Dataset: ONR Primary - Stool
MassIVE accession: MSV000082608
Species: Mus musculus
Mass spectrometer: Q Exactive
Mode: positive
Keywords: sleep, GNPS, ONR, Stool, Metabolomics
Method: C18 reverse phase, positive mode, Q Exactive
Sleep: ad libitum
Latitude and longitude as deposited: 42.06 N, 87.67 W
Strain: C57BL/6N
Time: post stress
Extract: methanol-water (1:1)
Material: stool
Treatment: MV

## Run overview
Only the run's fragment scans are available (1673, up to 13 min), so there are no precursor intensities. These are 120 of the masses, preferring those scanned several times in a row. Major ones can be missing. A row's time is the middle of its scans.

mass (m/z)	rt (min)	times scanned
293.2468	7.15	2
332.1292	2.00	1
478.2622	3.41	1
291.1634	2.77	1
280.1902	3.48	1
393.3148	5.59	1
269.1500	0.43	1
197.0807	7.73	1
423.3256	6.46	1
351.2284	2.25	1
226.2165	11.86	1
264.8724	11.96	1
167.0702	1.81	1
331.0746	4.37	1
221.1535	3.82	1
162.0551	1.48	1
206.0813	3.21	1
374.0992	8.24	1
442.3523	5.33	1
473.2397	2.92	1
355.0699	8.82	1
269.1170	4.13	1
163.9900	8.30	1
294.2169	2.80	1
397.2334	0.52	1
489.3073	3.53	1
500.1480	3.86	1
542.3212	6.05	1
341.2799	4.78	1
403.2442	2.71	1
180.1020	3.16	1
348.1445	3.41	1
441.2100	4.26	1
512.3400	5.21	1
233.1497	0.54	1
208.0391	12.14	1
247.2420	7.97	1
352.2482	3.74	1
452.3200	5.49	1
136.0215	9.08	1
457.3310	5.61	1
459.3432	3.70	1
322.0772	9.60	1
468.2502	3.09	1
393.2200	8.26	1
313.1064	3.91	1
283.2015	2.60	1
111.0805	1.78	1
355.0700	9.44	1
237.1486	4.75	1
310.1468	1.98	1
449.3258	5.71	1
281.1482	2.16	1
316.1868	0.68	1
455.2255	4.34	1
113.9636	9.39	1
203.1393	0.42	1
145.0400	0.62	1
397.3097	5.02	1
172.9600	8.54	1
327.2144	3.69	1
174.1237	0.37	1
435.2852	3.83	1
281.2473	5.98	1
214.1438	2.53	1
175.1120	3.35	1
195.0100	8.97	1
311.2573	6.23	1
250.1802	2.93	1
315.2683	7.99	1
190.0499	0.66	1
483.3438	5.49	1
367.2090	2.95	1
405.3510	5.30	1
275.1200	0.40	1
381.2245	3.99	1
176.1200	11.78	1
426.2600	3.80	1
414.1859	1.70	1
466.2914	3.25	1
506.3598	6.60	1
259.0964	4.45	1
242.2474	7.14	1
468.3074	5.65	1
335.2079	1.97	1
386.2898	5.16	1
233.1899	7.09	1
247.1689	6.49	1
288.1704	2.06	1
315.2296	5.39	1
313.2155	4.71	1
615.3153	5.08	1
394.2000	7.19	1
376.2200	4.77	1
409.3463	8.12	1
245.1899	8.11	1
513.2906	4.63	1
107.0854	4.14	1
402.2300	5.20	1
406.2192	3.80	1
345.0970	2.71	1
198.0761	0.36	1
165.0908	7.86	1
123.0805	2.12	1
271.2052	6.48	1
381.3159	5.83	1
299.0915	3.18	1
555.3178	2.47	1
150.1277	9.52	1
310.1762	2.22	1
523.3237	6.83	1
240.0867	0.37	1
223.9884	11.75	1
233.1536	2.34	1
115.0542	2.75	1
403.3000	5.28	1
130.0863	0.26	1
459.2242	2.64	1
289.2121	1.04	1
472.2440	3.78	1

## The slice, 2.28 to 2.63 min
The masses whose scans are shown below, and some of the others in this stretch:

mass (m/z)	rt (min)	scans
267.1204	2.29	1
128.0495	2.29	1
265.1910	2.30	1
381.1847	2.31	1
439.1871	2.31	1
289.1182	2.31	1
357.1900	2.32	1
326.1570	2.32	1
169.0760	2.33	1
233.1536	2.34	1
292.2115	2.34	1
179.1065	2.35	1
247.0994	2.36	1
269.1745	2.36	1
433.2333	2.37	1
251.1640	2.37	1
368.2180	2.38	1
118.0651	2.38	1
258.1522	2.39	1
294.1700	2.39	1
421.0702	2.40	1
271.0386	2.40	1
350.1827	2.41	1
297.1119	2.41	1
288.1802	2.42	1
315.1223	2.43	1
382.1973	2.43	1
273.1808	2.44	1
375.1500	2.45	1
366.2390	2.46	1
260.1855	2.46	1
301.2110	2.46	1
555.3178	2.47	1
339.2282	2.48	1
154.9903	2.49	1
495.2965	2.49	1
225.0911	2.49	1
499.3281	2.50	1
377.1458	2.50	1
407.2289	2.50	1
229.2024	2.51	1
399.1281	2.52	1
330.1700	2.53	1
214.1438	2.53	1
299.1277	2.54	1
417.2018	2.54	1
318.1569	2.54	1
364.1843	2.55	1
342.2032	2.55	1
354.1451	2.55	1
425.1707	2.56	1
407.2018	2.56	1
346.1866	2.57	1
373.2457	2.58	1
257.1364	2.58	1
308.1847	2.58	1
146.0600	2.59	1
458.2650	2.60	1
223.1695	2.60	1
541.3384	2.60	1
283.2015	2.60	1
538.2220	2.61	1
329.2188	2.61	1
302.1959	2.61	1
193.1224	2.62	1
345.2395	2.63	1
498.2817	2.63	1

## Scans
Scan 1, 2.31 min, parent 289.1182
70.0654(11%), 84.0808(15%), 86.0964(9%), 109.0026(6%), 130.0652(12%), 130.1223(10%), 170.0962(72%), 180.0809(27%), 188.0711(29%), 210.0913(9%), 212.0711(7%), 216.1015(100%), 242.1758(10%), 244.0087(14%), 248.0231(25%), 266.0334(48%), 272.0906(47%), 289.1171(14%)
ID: C15H17N2O4+; most likely C15H16N2O4 as [M+H]+. No structure assigned. (p = 0.85).
Fragment ions:
- m/z 289.1171 C15H17N2O4+ (precursor)
- m/z 272.0906 C15H14NO4+ (NH3 lost)
- m/z 216.1015 C13H14NO2+ (C2H3NO2 lost)
- m/z 212.0711 C13H10NO2+ (C2H7NO2 lost)
- m/z 210.0913 C14H12NO+ (CH5NO3 lost)
- m/z 188.0711 C11H10NO2+ (C4H7NO2 lost)
- m/z 180.0809 C13H10N+ (C2H7NO4 lost)
- m/z 170.0962 C12H12N+ (C3H5NO4 lost)
- m/z 130.0652 C9H8N+ (C6H9NO4 lost)
- m/z 109.0026 C4HN2O2+ (C11H16O2 lost)
- m/z 86.0964 C5H12N+
- m/z 84.0808 C5H10N+
- m/z 70.0654 C4H8N+
Possible structures for C15H16N2O4 [M+H]+ (probability):
- O=C(O)CCC1NC(C(=O)O)Cc2c1[nH]c1ccccc21 0.26
- not listed 0.74

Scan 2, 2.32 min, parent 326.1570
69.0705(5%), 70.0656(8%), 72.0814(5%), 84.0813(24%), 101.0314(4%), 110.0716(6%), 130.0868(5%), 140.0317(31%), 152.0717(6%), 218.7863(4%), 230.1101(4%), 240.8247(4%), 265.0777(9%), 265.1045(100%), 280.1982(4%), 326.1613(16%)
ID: Ranked ion formulas (unconfirmed): C14H25NNaO6+ 0.13. Low-mass fragments fit 130.0868 C6H12NO2+, 84.0813 C5H10N+, 70.0656 C4H8N+.

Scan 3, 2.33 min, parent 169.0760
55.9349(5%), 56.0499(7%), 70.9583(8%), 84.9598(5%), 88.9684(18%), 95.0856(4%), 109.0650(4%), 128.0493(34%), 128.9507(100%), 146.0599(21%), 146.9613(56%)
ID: Probably not a sample metabolite as such: calcium adduct ion, CaC5H13N4+. This scan alone may not settle the call. (p = 0.72)

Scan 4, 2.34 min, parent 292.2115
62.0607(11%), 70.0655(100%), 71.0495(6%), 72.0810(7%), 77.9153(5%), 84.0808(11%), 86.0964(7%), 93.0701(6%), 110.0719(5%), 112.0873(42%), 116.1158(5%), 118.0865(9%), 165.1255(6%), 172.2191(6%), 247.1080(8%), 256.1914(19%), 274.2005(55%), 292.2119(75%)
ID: C14H30NO5+; most likely C14H29NO5 as [M+H]+. No structure assigned. (p = 0.89).
Fragment ions:
- m/z 292.2119 C14H30NO5+ (precursor)
- m/z 274.2005 C14H28NO4+ (H2O lost)
- m/z 256.1914 C14H26NO3+ (2 H2O lost)
- m/z 118.0865 C5H12NO2+ (C9H18O3 lost)
- m/z 93.0701 C7H9+
- m/z 86.0964 C5H12N+
- m/z 84.0808 C5H10N+
- m/z 72.0810 C4H10N+
- m/z 71.0495 C4H7O+
- m/z 70.0655 C4H8N+
- m/z 62.0607 C2H8NO+

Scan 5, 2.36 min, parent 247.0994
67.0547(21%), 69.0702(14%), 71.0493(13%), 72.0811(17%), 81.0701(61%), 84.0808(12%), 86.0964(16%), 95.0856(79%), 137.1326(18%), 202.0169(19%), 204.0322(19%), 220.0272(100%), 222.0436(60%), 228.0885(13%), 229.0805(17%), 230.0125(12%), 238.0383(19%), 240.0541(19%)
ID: Low-mass fragments fit 137.1326 C10H17+, 95.0856 C7H11+, 81.0701 C6H9+, 71.0493 C4H7O+, 69.0702 C5H9+, 67.0547 C5H7+.

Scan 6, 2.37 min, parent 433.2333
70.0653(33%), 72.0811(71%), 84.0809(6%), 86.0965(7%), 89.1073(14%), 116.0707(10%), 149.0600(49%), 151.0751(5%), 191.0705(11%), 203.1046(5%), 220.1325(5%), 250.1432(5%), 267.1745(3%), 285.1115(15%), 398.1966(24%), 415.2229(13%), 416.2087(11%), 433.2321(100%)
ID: The ion is C23H33N2O6+. (p = 0.99).
Fragment ions:
- m/z 433.2321 C23H33N2O6+ (precursor)
- m/z 416.2087 C23H30NO6+ (NH3 lost)
- m/z 415.2229 C23H31N2O5+ (H2O lost)
- m/z 398.1966 C23H28NO5+ (H2O + NH3 lost)
- m/z 285.1115 C17H17O4+ (C6H16N2O2 lost)
- m/z 267.1745 C19H23O+ (C4H10N2O5 lost)
- m/z 250.1432 C14H20NO3+ (C9H13NO3 lost)
- m/z 220.1325 C13H18NO2+
- m/z 191.0705 C11H11O3+
- m/z 151.0751 C9H11O2+
- m/z 149.0600 C9H9O2+
- m/z 116.0707 C5H10NO2+
- m/z 89.1073 C4H13N2+
- m/z 86.0965 C5H12N+
- m/z 84.0809 C5H10N+
- m/z 72.0811 C4H10N+
- m/z 70.0653 C4H8N+

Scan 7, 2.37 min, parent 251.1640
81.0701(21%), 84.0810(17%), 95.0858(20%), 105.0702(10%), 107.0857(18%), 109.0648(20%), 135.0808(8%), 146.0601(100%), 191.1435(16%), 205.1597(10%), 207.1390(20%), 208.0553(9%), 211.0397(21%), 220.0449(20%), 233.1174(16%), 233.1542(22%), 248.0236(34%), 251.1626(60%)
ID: Mass differences fit H2O to 233.1542, CH2O2 to 205.1597, C2H4O2 to 191.1435. Low-mass fragments fit 135.0808 C9H11O+, 109.0648 C7H9O+, 107.0857 C8H11+, 105.0702 C8H9+, 95.0858 C7H11+, 84.0810 C5H10N+, 81.0701 C6H9+.

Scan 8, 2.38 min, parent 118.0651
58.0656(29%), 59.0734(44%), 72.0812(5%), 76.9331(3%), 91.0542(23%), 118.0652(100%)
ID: The ion is C8H8N+.

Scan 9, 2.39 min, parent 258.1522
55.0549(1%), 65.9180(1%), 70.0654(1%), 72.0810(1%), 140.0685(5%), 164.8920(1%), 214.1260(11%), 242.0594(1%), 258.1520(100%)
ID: Low-mass fragments fit 72.0810 C4H10N+, 70.0654 C4H8N+, 55.0549 C4H7+.

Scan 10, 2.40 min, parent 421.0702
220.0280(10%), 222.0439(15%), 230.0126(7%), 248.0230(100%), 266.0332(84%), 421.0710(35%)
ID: Ranked ion formulas (unconfirmed): C18H17N2O8S+ 0.69. The first would be C18H16N2O8S as [M+H]+. Under C18H17N2O8S+: fragments: 266.0332 C8H12NO7S+, 248.0230 C8H10NO6S+, 230.0126 C8H8NO5S+, 220.0280 C7H10NO5S+.

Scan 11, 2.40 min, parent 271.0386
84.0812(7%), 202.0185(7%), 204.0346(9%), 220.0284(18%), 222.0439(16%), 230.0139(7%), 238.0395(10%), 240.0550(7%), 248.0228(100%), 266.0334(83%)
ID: Likely metal adduct ion. (p = 0.66)

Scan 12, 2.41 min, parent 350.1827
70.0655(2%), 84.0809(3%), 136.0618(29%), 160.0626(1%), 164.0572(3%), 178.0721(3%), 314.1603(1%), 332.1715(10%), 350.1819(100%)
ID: Ranked ion formulas (unconfirmed): C16H24N5O4+ 0.63. The first would be C16H23N5O4 as [M+H]+. Under C16H24N5O4+: fragment formulas: 332.1715 C16H22N5O3+, 314.1603 C16H20N5O2+, 178.0721 C7H8N5O+, 164.0572 C6H6N5O+, 160.0626 C7H6N5+, 136.0618 C5H6N5+, 84.0809 C5H10N+, 70.0655 C4H8N+. Mass differences fit H2O to 332.1715.

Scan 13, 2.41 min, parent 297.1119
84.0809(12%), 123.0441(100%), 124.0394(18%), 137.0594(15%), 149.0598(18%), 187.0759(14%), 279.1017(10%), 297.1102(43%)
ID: Mass differences fit H2O to 279.1017. Low-mass fragments fit 124.0394 C6H6NO2+, 123.0441 C7H7O2+, 84.0809 C5H10N+.

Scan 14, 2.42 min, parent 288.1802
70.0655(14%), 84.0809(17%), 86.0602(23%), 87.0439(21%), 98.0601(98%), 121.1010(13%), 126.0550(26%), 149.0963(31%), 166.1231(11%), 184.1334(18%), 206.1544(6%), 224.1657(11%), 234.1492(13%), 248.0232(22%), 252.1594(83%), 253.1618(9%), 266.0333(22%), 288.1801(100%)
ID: C14H26NO5+; most likely C14H25NO5 as [M+H]+. No structure assigned. (p = 0.86).
Fragment ions:
- m/z 288.1801 C14H26NO5+ (precursor)
- m/z 252.1594 C14H22NO3+ (2 H2O lost)
- m/z 234.1492 C14H20NO2+ (3 H2O lost)
- m/z 206.1544 C13H20NO+
- m/z 184.1334 C10H18NO2+ (C4H8O3 lost)
- m/z 166.1231 C10H16NO+ (C4H10O4 lost)
- m/z 149.0963 C10H13O+
- m/z 126.0550 C6H8NO2+ (C8H18O3 lost)
- m/z 121.1010 C9H13+ (C5H13NO5 lost)
- m/z 98.0601 C5H8NO+ (C9H18O4 lost)
- m/z 87.0439 C4H7O2+
- m/z 86.0602 C4H8NO+
- m/z 84.0809 C5H10N+
- m/z 70.0655 C4H8N+

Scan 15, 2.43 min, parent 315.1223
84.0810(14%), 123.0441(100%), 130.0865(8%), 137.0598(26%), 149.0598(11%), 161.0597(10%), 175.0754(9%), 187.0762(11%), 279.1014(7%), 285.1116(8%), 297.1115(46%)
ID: Mass differences fit H2O to 297.1115. Low-mass fragments fit 130.0865 C6H12NO2+, 123.0441 C7H7O2+, 84.0810 C5H10N+.

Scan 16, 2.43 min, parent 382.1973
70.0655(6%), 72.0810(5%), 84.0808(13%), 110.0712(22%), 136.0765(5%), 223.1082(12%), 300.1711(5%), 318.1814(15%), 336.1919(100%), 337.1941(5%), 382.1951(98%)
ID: C18H28N3O6+; most likely C18H27N3O6 as [M+H]+. No structure assigned. This scan alone may not settle the call. (p = 0.83).
Fragment ions:
- m/z 382.1951 C18H28N3O6+ (precursor)
- m/z 336.1919 C17H26N3O4+ (CH2O2 lost)
- m/z 318.1814 C17H24N3O3+ (CH2O2 + H2O lost)
- m/z 300.1711 C17H22N3O2+
- m/z 223.1082 C11H15N2O3+ (C7H13NO3 lost)
- m/z 136.0765 C8H10NO+
- m/z 110.0712 C5H8N3+
- m/z 84.0808 C5H10N+
- m/z 72.0810 C4H10N+
- m/z 70.0655 C4H8N+

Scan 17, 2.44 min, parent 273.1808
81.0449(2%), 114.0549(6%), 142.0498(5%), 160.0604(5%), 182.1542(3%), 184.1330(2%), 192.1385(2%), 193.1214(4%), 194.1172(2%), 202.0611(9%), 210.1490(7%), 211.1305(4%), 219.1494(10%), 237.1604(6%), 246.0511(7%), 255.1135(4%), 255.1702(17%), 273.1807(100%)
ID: Ion formula probably C13H25N2O4+. This scan alone may not settle the call. (p = 0.88).
Fragment ions:
- m/z 273.1807 C13H25N2O4+ (precursor)
- m/z 255.1702 C13H23N2O3+ (H2O lost)
- m/z 237.1604 C13H21N2O2+ (2 H2O lost)
- m/z 219.1494 C13H19N2O+ (3 H2O lost)
- m/z 210.1490 C12H20NO2+ (CH5NO2 lost)
- m/z 194.1172 C11H16NO2+
- m/z 193.1214 C12H17O2+
- m/z 192.1385 C12H18NO+
- m/z 184.1330 C10H18NO2+ (C3H7NO2 lost)
- m/z 182.1542 C11H20NO+ (C2H5NO3 lost)
- m/z 160.0604 C6H10NO4+ (C7H15N lost)
- m/z 142.0498 C6H8NO3+ (C7H17NO lost)
- m/z 114.0549 C5H8NO2+ (C8H17NO2 lost)
- m/z 81.0449 C4H5N2+ (C9H20O4 lost)

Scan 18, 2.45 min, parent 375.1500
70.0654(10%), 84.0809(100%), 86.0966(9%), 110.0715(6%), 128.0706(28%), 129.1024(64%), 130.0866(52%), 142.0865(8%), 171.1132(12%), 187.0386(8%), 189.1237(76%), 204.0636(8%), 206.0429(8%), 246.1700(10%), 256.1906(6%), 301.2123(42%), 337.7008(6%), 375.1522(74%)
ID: Ranked ion formulas (unconfirmed): C14H23N4O8+ 0.09. Low-mass fragments fit 142.0865 C7H12NO2+, 130.0866 C6H12NO2+, 129.1024 C6H13N2O+, 128.0706 C6H10NO2+, 86.0966 C5H12N+, 84.0809 C5H10N+, 70.0654 C4H8N+.

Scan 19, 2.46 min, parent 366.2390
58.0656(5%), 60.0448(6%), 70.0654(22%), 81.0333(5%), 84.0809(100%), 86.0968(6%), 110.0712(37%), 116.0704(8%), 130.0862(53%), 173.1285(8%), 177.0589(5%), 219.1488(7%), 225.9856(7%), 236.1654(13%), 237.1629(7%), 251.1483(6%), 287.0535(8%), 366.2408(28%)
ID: Ranked ion formulas (unconfirmed): C19H32N3O4+ 0.27. Low-mass fragments fit 173.1285 C8H17N2O2+, 130.0862 C6H12NO2+, 116.0704 C5H10NO2+, 110.0712 C5H8N3+, 86.0968 C5H12N+, 84.0809 C5H10N+, 70.0654 C4H8N+, 60.0448 C2H6NO+, 58.0656 C3H8N+.

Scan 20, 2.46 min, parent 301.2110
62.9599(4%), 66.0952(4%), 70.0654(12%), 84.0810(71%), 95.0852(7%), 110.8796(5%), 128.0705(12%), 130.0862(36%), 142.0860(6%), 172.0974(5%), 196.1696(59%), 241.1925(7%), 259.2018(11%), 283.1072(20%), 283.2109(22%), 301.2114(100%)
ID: The ion is C15H29N2O4+. (p = 0.94). Class: Carboxylic acids and derivatives.
Fragment ions:
- m/z 301.2114 C15H29N2O4+ (precursor)
- m/z 259.2018 C13H27N2O3+ (C2H2O lost)
- m/z 196.1696 C12H22NO+ (C3H7NO3 lost)
- m/z 172.0974 C8H14NO3+ (C7H15NO lost)
- m/z 142.0860 C7H12NO2+ (C8H17NO2 lost)
- m/z 130.0862 C6H12NO2+ (C9H17NO2 lost)
- m/z 128.0705 C6H10NO2+ (C9H19NO2 lost)
- m/z 95.0852 C7H11+
- m/z 84.0810 C5H10N+
- m/z 70.0654 C4H8N+

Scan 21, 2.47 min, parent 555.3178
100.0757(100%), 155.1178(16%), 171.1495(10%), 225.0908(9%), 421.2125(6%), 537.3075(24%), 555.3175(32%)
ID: Ion formula probably C30H43N4O6+. This scan alone may not settle the call. (p = 0.69).
Fragment ions:
- m/z 555.3175 C30H43N4O6+ (precursor)
- m/z 537.3075 C30H41N4O5+ (H2O lost)
- m/z 421.2125 C25H29N2O4+ (C5H14N2O2 lost)
- m/z 225.0908 C15H13O2+
- m/z 171.1495 C9H19N2O+
- m/z 155.1178 C8H15N2O+
- m/z 100.0757 C5H10NO+

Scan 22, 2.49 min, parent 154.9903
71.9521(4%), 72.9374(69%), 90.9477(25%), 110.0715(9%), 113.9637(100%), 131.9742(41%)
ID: Likely inorganic or metal-containing ion. (p = 0.80)

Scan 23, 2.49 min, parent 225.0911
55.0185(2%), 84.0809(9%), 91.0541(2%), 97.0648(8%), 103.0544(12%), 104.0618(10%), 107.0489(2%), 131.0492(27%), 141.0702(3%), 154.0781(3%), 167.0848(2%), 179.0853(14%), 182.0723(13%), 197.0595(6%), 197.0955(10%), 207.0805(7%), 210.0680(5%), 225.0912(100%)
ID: Mass differences fit H2O to 207.0805, CO to 197.0955, C2H4 to 197.0595, CH2O2 to 179.0853. Low-mass fragments fit 141.0702 C11H9+, 103.0544 C8H7+, 91.0541 C7H7+, 84.0809 C5H10N+, 55.0185 C3H3O+.

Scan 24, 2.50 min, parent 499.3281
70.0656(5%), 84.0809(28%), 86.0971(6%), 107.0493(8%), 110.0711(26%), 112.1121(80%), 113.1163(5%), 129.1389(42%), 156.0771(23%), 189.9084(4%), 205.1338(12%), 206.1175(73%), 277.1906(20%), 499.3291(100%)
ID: [M+H]+ of C28H42N4O4; a weak lead is O=C(CCc1ccccc1O)NCCCNCCCCNCCCNC(=O)CCc1ccccc1O or something close to it. (p = 0.51). Class: Phenols.
Fragment ions:
- m/z 499.3291 C28H43N4O4+ (precursor)
- m/z 277.1906 C16H25N2O2+
- m/z 206.1175 C12H16NO2+
- m/z 205.1338 C12H17N2O+
- m/z 156.0771 C6H10N3O2+
- m/z 129.1389 C7H17N2+
- m/z 112.1121 C7H14N+
- m/z 110.0711 C5H8N3+
- m/z 107.0493 C7H7O+
- m/z 86.0971 C5H12N+
- m/z 84.0809 C5H10N+
- m/z 70.0656 C4H8N+
Possible structures for C28H42N4O4 [M+H]+ (probability):
- O=C(CCc1ccccc1O)NCCCNCCCCNCCCNC(=O)CCc1ccccc1O 0.17
- NCCCNCCCCN(CCCNC(=O)CCc1ccc(O)cc1)C(=O)CCc1ccc(O)cc1 (in silico) 0.07
- O=C(CCc1ccc(O)cc1)NCCCNCCCCNCCCNC(=O)CCc1ccc(O)cc1 0.04
- not listed 0.72

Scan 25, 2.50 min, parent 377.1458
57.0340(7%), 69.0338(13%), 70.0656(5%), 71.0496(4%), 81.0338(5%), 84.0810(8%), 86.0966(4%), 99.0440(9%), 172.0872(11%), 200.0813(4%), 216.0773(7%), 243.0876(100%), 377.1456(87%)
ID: Level 2: Riboflavin | C17H20N4O6 | [M+H]+ | Cc1cc2nc3c(O)nc(=O)nc-3n(CC(O)C(O)C(O)CO)c2cc1C.
Fragment ions:
- m/z 377.1456 C17H21N4O6+ (precursor)
- m/z 243.0876 C12H11N4O2+ (*n1c2nc(=O)nc(O)c-2nc2cc(C)c(C)cc21)
- m/z 216.0773 C11H10N3O2+ (C6H11NO4 lost)
- m/z 200.0813 C11H10N3O+ (C6H11NO5 lost)
- m/z 172.0872 C10H10N3+
- m/z 99.0440 C5H7O2+
- m/z 81.0338 C5H5O+
- m/z 71.0496 C4H7O+
- m/z 69.0338 C4H5O+
- m/z 57.0340 C3H5O+

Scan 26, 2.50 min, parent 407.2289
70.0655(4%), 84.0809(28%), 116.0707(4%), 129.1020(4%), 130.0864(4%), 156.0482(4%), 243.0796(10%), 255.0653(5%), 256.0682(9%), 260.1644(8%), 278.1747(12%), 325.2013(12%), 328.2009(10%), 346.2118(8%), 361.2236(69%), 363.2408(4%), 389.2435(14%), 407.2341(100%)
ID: Ranked ion formulas (unconfirmed): C20H31N4O5+ 0.43. Mass differences fit CH2O2 to 361.2236. Low-mass fragments fit 130.0864 C6H12NO2+, 116.0707 C5H10NO2+, 84.0809 C5H10N+, 70.0655 C4H8N+.

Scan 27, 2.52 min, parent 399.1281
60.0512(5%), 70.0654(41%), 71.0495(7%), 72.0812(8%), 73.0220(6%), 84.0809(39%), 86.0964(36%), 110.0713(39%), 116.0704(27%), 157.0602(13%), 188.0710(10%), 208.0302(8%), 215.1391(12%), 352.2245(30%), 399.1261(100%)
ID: Appears at about the same time as scan 25, and together they fit one molecule, C17H20N4O6, as [M+H]+ there and [M+Na]+ here. [M+Na]+ of C17H20N4O6; best candidate, uncertain: Riboflavin, Cc1cc2nc3c(=O)[nH]c(=O)nc-3n(CC(O)C(O)C(O)CO)c2cc1C. (p = 0.70).
Fragment ions:
- m/z 399.1261 C17H20N4NaO6+ (precursor)
- m/z 188.0710 C11H10NO2+
- m/z 157.0602 C6H9N2O3+
- m/z 116.0704 C5H10NO2+
- m/z 110.0713 C5H8N3+
- m/z 86.0964 C5H12N+
- m/z 84.0809 C5H10N+
- m/z 72.0812 C4H10N+
- m/z 71.0495 C4H7O+
- m/z 70.0654 C4H8N+
Possible structures for C17H20N4O6 [M+Na]+ (probability):
- Riboflavin, Cc1cc2nc3c(=O)[nH]c(=O)nc-3n(CC(O)C(O)C(O)CO)c2cc1C 0.70
- not listed 0.30

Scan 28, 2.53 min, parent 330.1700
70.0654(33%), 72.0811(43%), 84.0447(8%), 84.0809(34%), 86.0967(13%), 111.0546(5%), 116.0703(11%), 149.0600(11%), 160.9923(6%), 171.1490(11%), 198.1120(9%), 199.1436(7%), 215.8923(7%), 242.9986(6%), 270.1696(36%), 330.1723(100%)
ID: Low-mass fragments fit 116.0703 C5H10NO2+, 111.0546 C5H7N2O+, 86.0967 C5H12N+, 84.0809 C5H10N+, 84.0447 C4H6NO+, 72.0811 C4H10N+, 70.0654 C4H8N+.

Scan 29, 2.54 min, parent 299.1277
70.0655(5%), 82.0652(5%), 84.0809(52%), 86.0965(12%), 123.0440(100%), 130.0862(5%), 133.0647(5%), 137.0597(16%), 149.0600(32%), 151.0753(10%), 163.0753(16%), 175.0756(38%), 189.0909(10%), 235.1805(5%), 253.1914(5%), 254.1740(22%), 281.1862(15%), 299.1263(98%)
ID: Low-mass fragments fit 123.0440 C7H7O2+, 86.0965 C5H12N+, 84.0809 C5H10N+, 70.0655 C4H8N+.

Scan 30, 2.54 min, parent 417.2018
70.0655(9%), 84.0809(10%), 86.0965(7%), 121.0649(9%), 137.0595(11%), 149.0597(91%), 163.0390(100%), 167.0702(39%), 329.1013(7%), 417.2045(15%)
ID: Ranked ion formulas (unconfirmed): C22H29N2O6+ 0.85. The first would be C22H28N2O6 as [M+H]+. Under C22H29N2O6+: fragments: 329.1013 C18H17O6+, 167.0702 C9H11O3+, 163.0390 C9H7O3+, 149.0597 C9H9O2+, 137.0595 C8H9O2+, 121.0649 C8H9O+, 86.0965 C5H12N+, 84.0809 C5H10N+, 70.0655 C4H8N+.

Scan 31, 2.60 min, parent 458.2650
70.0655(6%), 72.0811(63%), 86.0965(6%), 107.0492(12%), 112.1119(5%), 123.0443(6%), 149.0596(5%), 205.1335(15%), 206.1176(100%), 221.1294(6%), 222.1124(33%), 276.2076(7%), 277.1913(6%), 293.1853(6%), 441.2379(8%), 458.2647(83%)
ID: C25H36N3O5+; most likely C25H35N3O5 as [M+H]+. No structure assigned. (p = 0.99). Class: Phenols.
Fragment ions:
- m/z 458.2647 C25H36N3O5+ (precursor)
- m/z 441.2379 C25H33N2O5+ (NH3 lost)
- m/z 293.1853 C16H25N2O3+ (C9H11NO2 lost)
- m/z 277.1913 C16H25N2O2+ (C9H11NO3 lost)
- m/z 276.2076 C16H26N3O+ (C9H10O4 lost)
- m/z 222.1124 C12H16NO3+
- m/z 221.1294 C12H17N2O2+
- m/z 206.1176 C12H16NO2+
- m/z 205.1335 C12H17N2O+
- m/z 149.0596 C9H9O2+
- m/z 123.0443 C7H7O2+
- m/z 112.1119 C7H14N+
- m/z 107.0492 C7H7O+
- m/z 86.0965 C5H12N+
- m/z 72.0811 C4H10N+
- m/z 70.0655 C4H8N+
Possible structures for C25H35N3O5 [M+H]+ (probability):
- NCCCCN(CCCNC(=O)CCc1ccc(O)cc1)C(=O)CCc1ccc(O)c(O)c1 (in silico) 0.10
- NCCCCN(CCCNC(=O)CCc1ccc(O)c(O)c1)C(=O)CCc1ccc(O)cc1 (in silico) 0.06
- not listed 0.84

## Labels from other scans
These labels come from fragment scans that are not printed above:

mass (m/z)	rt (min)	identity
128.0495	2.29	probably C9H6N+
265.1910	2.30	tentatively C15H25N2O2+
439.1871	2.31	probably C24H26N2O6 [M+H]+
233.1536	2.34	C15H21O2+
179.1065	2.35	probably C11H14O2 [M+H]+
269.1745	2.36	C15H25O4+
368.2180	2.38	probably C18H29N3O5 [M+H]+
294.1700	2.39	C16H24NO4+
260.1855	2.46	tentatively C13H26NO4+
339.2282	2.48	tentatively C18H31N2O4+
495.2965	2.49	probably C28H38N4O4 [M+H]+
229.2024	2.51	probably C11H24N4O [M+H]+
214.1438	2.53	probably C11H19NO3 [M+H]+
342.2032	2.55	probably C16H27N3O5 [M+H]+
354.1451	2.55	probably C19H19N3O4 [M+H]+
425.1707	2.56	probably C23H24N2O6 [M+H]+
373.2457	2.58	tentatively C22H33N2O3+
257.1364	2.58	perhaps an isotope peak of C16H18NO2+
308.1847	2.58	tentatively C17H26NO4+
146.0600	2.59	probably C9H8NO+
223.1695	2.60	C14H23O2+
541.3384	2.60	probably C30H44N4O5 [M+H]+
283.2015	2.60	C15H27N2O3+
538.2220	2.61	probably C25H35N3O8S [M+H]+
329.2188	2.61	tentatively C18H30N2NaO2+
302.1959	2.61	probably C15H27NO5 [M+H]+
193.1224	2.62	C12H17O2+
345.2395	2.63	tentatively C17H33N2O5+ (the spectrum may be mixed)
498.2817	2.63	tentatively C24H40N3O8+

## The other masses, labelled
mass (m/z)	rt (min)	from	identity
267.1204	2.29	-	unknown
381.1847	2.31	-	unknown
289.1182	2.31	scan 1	probably C15H16N2O4 [M+H]+
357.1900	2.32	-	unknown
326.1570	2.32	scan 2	unknown
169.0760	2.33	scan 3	probably a calcium adduct ion
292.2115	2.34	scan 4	probably C14H29NO5 [M+H]+
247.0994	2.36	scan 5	unknown
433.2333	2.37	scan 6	C23H33N2O6+
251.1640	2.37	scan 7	unknown
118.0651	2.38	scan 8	probably C8H8N+
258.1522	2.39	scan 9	unknown
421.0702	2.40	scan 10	unknown
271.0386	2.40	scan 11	probably a metal adduct ion
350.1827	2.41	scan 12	unknown
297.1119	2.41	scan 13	unknown
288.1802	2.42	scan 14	probably C14H25NO5 [M+H]+
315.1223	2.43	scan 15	unknown
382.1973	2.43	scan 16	probably C18H27N3O6 [M+H]+
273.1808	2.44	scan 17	tentatively C13H25N2O4+
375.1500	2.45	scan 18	unknown
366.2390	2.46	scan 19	unknown
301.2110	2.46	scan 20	C15H29N2O4+
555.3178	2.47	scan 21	tentatively C30H43N4O6+
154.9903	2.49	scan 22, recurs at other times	probably an inorganic or metal-containing ion (perhaps background, or a peak's tail)
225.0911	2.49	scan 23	unknown
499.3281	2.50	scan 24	tentatively O=C(CCc1ccccc1O)NCCCNCCCCNCCCNC(=O)CCc1ccccc1O or an isomer, C28H42N4O4 [M+H]+
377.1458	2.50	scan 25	putatively Riboflavin, C17H20N4O6 [M+H]+
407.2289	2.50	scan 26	unknown
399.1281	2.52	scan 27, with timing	probably [M+Na]+ of the molecule that gives 377.1458 (putatively Riboflavin)
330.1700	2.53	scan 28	unknown
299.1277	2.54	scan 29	unknown
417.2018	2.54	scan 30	unknown
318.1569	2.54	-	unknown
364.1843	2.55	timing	probably [M+Na]+ of the molecule that gives 342.2032 (C16H27N3O5)
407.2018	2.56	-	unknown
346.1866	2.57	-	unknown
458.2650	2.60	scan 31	probably C25H35N3O5 [M+H]+

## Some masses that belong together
- At 2.50 min, 2 masses probably come from one molecule, putatively Riboflavin (C17H20N4O6): 377.1458 [M+H]+ and 399.1281 [M+Na]+.
- At 2.55 min, 2 masses probably come from one molecule, C16H27N3O5: 342.2032 [M+H]+ and 364.1843 [M+Na]+.